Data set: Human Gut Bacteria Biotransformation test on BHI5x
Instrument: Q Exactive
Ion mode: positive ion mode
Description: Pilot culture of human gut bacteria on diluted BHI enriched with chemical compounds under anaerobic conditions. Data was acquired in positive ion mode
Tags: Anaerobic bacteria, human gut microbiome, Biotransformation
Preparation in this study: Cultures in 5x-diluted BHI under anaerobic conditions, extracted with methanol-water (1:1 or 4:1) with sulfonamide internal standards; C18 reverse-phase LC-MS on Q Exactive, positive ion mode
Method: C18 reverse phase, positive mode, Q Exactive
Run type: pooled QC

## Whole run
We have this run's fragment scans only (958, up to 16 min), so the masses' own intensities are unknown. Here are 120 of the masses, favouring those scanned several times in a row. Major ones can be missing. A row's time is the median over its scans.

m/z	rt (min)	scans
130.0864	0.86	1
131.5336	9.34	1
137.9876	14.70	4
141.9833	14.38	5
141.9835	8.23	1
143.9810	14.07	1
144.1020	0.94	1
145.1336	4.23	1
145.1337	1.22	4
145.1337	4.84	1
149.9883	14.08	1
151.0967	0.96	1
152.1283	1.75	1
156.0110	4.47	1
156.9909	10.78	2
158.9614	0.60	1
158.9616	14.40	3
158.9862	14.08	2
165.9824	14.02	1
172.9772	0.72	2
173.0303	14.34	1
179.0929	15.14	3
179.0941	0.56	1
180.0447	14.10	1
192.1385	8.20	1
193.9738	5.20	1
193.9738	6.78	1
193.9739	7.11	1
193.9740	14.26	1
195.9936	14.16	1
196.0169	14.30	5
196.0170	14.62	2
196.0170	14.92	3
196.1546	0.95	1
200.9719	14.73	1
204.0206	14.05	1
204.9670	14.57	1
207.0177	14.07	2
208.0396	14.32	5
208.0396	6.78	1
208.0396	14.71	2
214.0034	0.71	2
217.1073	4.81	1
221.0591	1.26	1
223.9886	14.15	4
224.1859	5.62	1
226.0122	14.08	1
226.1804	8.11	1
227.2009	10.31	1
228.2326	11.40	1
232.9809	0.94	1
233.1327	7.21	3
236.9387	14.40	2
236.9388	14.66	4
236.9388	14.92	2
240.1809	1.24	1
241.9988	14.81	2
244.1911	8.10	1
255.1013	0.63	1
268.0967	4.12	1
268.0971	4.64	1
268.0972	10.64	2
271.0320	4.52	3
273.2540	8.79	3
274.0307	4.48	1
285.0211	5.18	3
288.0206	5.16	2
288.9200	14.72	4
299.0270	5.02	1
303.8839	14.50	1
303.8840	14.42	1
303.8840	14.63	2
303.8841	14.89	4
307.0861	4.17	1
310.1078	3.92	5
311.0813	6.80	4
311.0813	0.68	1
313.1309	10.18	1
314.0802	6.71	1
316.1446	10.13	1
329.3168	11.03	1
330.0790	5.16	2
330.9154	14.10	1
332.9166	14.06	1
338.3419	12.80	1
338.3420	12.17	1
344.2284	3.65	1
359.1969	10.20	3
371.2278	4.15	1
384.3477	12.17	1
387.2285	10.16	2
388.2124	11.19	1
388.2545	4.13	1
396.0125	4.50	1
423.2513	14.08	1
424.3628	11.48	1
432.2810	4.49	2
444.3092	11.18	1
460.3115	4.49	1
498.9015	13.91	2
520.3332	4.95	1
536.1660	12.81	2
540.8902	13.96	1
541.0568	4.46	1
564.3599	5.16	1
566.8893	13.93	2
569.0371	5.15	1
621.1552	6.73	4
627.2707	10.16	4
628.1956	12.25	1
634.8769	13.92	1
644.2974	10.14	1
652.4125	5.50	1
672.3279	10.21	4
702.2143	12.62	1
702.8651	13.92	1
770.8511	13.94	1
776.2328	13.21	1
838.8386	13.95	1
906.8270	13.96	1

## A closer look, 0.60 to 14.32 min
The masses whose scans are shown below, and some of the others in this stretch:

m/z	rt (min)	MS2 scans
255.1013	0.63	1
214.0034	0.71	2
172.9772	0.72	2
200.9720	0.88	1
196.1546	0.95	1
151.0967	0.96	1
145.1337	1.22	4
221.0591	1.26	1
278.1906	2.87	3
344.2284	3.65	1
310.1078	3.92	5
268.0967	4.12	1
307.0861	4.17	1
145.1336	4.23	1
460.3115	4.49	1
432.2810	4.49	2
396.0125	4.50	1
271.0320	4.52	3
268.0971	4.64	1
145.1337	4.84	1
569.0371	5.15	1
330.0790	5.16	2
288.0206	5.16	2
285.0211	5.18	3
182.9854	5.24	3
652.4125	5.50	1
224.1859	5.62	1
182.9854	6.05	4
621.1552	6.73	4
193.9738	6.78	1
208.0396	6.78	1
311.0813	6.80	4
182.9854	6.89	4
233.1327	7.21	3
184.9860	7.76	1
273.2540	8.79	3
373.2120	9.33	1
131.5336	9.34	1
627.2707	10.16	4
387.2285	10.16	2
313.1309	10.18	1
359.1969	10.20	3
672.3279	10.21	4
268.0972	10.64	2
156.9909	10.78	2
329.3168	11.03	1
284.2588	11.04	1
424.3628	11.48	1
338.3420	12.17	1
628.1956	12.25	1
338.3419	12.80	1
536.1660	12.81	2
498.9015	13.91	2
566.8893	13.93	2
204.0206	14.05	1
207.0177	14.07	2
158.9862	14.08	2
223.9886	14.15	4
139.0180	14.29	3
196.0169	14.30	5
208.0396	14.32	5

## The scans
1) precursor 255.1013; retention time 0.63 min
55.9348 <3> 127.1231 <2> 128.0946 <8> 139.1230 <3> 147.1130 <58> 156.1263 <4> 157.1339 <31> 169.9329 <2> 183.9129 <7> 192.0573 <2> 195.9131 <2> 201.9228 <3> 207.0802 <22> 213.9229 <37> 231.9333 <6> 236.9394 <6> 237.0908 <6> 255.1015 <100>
C8H19N2O5S+; most likely C8H18N2O5S as [M+H]+. No structure assigned.
Peak formulas, by exact mass: 139.1230: C8H15N2+; 147.1130: C6H15N2O2+; 157.1339: C8H17N2O+ (H2O4S lost); 207.0802: C7H15N2O3S+ (CH4O2 lost); 237.0908: C8H17N2O4S+ (H2O lost); 255.1015: C8H19N2O5S+ (precursor)
Candidates for C8H18N2O5S [M+H]+, with the chance of each: O=S(=O)(O)CC[N+]1([O-])CCN(CCO)CC1 (in silico): 21%; not listed: 79%

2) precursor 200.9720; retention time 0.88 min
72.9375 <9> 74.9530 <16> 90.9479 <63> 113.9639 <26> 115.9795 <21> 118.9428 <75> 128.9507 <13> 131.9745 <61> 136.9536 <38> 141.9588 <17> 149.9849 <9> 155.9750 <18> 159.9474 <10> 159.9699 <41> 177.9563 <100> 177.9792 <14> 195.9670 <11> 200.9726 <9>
Likely inorganic or metal-containing ion.

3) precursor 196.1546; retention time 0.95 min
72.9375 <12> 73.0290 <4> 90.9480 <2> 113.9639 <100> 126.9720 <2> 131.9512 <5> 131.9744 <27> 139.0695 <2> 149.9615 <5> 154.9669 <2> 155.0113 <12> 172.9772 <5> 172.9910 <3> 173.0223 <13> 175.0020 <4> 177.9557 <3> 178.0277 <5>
Tentative composition C8H22NO4+. The call may need more than this one scan. Some main peaks are unassigned, so the spectrum may be mixed.

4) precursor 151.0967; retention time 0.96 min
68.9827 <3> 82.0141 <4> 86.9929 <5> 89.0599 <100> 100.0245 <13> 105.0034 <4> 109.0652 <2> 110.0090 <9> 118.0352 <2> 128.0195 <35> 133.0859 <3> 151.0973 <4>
[M+H]+ of C6H14O4, probably Triethylene glycol, OCCOCCOCCO. Likely class: Organooxygen compounds.
Peak formulas, by exact mass: 89.0599: C4H9O2+ (*CCOCCO); 151.0973: C6H15O4+ (precursor)
Candidates for C6H14O4 [M+H]+, with the chance of each: Triethylene glycol, OCCOCCOCCO: 80%; not listed: 20%

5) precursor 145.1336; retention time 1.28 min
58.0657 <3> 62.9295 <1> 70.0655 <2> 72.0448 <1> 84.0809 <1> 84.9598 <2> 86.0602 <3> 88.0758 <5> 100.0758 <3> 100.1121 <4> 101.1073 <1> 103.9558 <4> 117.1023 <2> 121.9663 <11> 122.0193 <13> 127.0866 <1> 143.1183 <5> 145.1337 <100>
C7H17N2O+; most likely C7H16N2O as [M+H]+. No structure assigned.

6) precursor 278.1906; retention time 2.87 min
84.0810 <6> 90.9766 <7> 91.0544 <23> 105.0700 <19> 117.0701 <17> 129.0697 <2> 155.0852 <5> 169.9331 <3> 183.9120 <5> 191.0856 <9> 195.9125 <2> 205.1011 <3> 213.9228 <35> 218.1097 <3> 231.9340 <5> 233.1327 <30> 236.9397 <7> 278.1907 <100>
The ion is C20H24N+. Likely class: Dibenzocycloheptenes.
Peak formulas, by exact mass: 84.0810: C5H10N+; 91.0544: C7H7+; 105.0700: C8H9+; 117.0701: C9H9+; 129.0697: C10H9+; 155.0852: C12H11+; 191.0856: C15H11+ (C5H13N lost); 205.1011: C16H13+ (C4H11N lost); 233.1327: C18H17+ (C2H7N lost); 278.1907: C20H24N+ (precursor)

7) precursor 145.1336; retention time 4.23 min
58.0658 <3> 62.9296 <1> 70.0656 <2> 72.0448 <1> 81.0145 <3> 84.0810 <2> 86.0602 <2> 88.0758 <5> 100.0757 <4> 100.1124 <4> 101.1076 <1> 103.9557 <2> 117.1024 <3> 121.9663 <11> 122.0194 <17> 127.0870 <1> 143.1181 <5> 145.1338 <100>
C7H17N2O+; most likely C7H16N2O as [M+H]+. No structure assigned.

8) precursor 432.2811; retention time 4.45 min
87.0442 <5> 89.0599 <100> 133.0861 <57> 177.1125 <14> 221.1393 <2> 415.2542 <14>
[M+NH4]+ of C18H38O10, probably Nonaethylene glycol, OCCOCCOCCOCCOCCOCCOCCOCCOCCO. Likely class: Organooxygen compounds.
Peak formulas, by exact mass: 87.0442: C4H7O2+; 89.0599: C4H9O2+ (*CCOCCO); 133.0861: C6H13O3+ (*CCOCCOCCO); 177.1125: C8H17O4+ (*CCOCCOCCOCCO); 415.2542: C18H39O10+ (NH3 lost)
Candidates for C18H38O10 [M+NH4]+, with the chance of each: Nonaethylene glycol, OCCOCCOCCOCCOCCOCCOCCOCCOCCO: 88%; not listed: 12%

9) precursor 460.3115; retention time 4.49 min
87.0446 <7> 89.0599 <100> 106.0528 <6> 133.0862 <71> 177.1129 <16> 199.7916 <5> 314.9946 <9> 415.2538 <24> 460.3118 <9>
Tentatively PEG-10EO, CCOCCOCCOCCOCCOCCOCCOCCOCCOCCO (C20H42O10, [M+NH4]+). Likely class: Organooxygen compounds.
Peak formulas, by exact mass: 87.0446: C4H7O2+; 89.0599: C4H9O2+; 133.0862: C6H13O3+; 177.1129: C8H17O4+; 415.2538: C18H39O10+ (C2H7N lost); 460.3118: C20H46NO10+ (precursor)
Candidates for C20H42O10 [M+NH4]+, with the chance of each: PEG-10EO, CCOCCOCCOCCOCCOCCOCCOCCOCCOCCO: 53%; not listed: 47%

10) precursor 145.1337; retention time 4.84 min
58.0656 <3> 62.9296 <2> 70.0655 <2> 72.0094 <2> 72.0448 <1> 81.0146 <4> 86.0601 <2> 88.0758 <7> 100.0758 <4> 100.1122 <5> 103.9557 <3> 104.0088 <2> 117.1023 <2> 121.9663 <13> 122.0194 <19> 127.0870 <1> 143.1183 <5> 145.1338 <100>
C7H17N2O+; most likely C7H16N2O as [M+H]+. No structure assigned.

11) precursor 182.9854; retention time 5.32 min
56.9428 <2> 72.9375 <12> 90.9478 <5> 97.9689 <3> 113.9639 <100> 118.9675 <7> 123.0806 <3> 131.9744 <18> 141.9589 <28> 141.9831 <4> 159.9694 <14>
Likely inorganic or metal-containing ion.

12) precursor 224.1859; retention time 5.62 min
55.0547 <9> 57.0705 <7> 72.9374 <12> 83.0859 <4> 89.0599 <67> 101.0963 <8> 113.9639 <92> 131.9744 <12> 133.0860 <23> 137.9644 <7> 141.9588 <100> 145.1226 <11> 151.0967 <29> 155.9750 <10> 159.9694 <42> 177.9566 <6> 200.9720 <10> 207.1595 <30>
The ion is C10H26NO4+. Some main peaks are unassigned, so the spectrum may be mixed.

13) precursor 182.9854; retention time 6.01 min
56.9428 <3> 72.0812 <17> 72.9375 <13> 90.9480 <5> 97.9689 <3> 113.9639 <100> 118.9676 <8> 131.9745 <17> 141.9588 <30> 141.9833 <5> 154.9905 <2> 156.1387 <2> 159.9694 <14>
Likely inorganic or metal-containing ion.

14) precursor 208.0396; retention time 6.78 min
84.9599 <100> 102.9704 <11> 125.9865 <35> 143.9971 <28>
Probably not a sample metabolite as such: calcium adduct ion, CaC7H10N3O2+.

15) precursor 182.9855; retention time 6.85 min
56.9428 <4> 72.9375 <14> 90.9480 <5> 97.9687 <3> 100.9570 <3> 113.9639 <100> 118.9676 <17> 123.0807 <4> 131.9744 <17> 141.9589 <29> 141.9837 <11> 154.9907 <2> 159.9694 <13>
Likely inorganic or metal-containing ion.

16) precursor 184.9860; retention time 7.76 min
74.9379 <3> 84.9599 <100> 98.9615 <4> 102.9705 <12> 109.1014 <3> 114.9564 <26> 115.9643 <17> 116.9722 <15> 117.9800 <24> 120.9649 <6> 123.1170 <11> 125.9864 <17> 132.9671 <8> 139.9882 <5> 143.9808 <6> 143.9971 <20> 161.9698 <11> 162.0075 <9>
Likely inorganic or metal-containing ion.

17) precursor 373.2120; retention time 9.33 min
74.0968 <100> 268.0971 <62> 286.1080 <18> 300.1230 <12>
Ranked ion formulas (unconfirmed): C21H29N2O4+ 0.17.

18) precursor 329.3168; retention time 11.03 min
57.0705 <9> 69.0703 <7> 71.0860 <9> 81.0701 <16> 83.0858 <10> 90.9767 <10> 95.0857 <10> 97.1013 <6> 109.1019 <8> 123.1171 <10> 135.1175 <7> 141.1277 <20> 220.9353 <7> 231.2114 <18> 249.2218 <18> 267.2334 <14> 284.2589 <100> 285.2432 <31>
Tentative composition C19H41N2O2+. The call may need more than this one scan.
Peak formulas, by exact mass: 57.0705: C4H9+; 69.0703: C5H9+; 71.0860: C5H11+; 81.0701: C6H9+; 83.0858: C6H11+; 95.0857: C7H11+; 97.1013: C7H13+; 109.1019: C8H13+; 123.1171: C9H15+; 135.1175: C10H15+; 141.1277: C9H17O+; 284.2589: C17H34NO2+ (C2H7N lost)

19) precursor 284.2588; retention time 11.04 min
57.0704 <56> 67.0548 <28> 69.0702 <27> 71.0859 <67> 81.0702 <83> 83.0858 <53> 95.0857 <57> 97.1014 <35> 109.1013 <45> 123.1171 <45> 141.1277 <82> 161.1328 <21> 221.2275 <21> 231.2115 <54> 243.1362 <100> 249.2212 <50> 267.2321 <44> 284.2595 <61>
The ion is C17H34NO2+.
Peak formulas, by exact mass: 57.0704: C4H9+; 67.0548: C5H7+; 69.0702: C5H9+; 71.0859: C5H11+; 81.0702: C6H9+; 83.0858: C6H11+; 95.0857: C7H11+; 97.1014: C7H13+; 109.1013: C8H13+; 123.1171: C9H15+; 141.1277: C9H17O+; 221.2275: C16H29+ (CH5NO2 lost); 231.2115: C17H27+ (2 H2O + NH3 lost); 249.2212: C17H29O+ (H2O + NH3 lost); 267.2321: C17H31O2+ (NH3 lost); 284.2595: C17H34NO2+ (precursor)

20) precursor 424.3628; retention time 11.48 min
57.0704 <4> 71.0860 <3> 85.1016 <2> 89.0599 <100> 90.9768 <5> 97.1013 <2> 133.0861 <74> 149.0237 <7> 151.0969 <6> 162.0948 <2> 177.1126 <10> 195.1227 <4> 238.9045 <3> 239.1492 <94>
Likely Laureth-5, CCCCCCCCCCCCOCCOCCOCCOCCOCCO or a close isomer (C22H46O6, [M+NH4]+). Likely class: Organooxygen compounds.
Peak formulas, by exact mass: 57.0704: C4H9+; 151.0969: C6H15O4+; 195.1227: C8H19O5+; 239.1492: C10H23O6+
Candidates for C22H46O6 [M+NH4]+, with the chance of each: Laureth-5, CCCCCCCCCCCCOCCOCCOCCOCCOCCO: 49%; CCCCCCCCCCC(C)OCCOCCOCCOCCOCCO: 17%; CCCCCCCCCC(CC)OCCOCCOCCOCCOCCO: 9%; CCCCCCCC(CCCC)OCCOCCOCCOCCOCCO: 4%; not listed: 21%

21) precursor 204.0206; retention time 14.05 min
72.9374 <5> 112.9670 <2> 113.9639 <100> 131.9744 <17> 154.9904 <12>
Likely inorganic or metal-containing ion.

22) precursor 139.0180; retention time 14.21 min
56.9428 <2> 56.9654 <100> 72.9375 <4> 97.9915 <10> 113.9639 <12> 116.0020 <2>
Likely inorganic or metal-containing ion.

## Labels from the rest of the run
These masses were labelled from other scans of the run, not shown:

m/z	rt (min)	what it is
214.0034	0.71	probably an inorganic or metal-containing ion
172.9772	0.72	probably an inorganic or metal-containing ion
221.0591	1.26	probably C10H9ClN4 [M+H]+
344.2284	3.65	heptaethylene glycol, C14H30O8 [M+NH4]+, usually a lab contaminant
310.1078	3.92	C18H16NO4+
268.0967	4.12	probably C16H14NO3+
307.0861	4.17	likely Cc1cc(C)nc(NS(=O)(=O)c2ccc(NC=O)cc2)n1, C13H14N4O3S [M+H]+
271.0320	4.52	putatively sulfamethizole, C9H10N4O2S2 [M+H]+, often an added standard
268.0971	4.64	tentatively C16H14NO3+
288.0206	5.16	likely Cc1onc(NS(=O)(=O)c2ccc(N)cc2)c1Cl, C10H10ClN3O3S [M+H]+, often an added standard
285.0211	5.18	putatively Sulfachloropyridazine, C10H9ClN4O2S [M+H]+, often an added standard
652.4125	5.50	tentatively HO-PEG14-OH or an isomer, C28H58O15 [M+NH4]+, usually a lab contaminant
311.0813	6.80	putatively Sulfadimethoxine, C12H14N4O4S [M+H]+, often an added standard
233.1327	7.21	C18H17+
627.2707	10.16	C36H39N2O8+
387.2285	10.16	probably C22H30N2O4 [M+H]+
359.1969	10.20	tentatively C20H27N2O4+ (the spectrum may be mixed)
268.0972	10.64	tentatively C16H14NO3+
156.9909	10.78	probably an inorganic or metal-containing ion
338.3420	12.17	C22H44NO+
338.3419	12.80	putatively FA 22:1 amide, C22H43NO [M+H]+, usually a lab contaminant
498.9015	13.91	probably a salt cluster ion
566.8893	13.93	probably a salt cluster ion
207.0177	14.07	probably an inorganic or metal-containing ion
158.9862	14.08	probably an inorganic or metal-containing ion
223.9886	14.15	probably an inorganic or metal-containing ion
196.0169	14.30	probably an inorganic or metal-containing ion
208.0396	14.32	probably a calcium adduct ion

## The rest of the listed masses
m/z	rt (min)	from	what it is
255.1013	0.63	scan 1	probably C8H18N2O5S [M+H]+
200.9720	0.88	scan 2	probably an inorganic or metal-containing ion
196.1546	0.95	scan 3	tentatively C8H22NO4+ (the spectrum may be mixed)
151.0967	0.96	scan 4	likely Triethylene glycol, C6H14O4 [M+H]+, usually a lab contaminant
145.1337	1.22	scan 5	probably C7H16N2O [M+H]+
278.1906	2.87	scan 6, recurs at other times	C20H24N+ (perhaps background, or a peak's tail)
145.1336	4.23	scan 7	probably C7H16N2O [M+H]+
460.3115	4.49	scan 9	tentatively PEG-10EO, C20H42O10 [M+NH4]+, usually a lab contaminant
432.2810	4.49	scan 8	likely Nonaethylene glycol, C18H38O10 [M+NH4]+, usually a lab contaminant
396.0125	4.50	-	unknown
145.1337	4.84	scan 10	probably C7H16N2O [M+H]+
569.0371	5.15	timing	probably [2M+H]+ of the molecule that gives 285.0211 (putatively Sulfachloropyridazine), often an added standard
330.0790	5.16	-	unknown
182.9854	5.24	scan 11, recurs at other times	probably an inorganic or metal-containing ion (perhaps background, or a peak's tail)
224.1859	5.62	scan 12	probably C10H26NO4+ (the spectrum may be mixed)
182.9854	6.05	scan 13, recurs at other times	probably an inorganic or metal-containing ion (perhaps background, or a peak's tail)
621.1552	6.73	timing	probably [2M+H]+ of the molecule that gives 311.0813 (putatively Sulfadimethoxine), often an added standard
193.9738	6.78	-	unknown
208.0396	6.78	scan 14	probably a calcium adduct ion
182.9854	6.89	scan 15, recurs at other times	probably an inorganic or metal-containing ion (perhaps background, or a peak's tail)
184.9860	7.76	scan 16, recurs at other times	probably an inorganic or metal-containing ion (perhaps background, or a peak's tail)
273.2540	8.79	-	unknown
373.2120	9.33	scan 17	unknown
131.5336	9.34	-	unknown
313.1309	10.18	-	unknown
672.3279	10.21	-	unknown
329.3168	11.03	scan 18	tentatively C19H41N2O2+
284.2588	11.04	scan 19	C17H34NO2+
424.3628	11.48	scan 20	likely Laureth-5 or an isomer, C22H46O6 [M+NH4]+, usually a lab contaminant
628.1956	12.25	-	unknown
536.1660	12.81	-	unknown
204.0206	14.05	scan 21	probably an inorganic or metal-containing ion
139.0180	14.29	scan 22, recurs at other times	probably an inorganic or metal-containing ion (perhaps background, or a peak's tail)

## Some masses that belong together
- At 5.18 min, 2 masses probably come from one molecule, putatively Sulfachloropyridazine (C10H9ClN4O2S), often an added standard: 285.0211 [M+H]+ and 569.0371 [2M+H]+.
- At 6.80 min, 2 masses probably come from one molecule, putatively Sulfadimethoxine (C12H14N4O4S), often an added standard: 311.0813 [M+H]+ and 621.1552 [2M+H]+.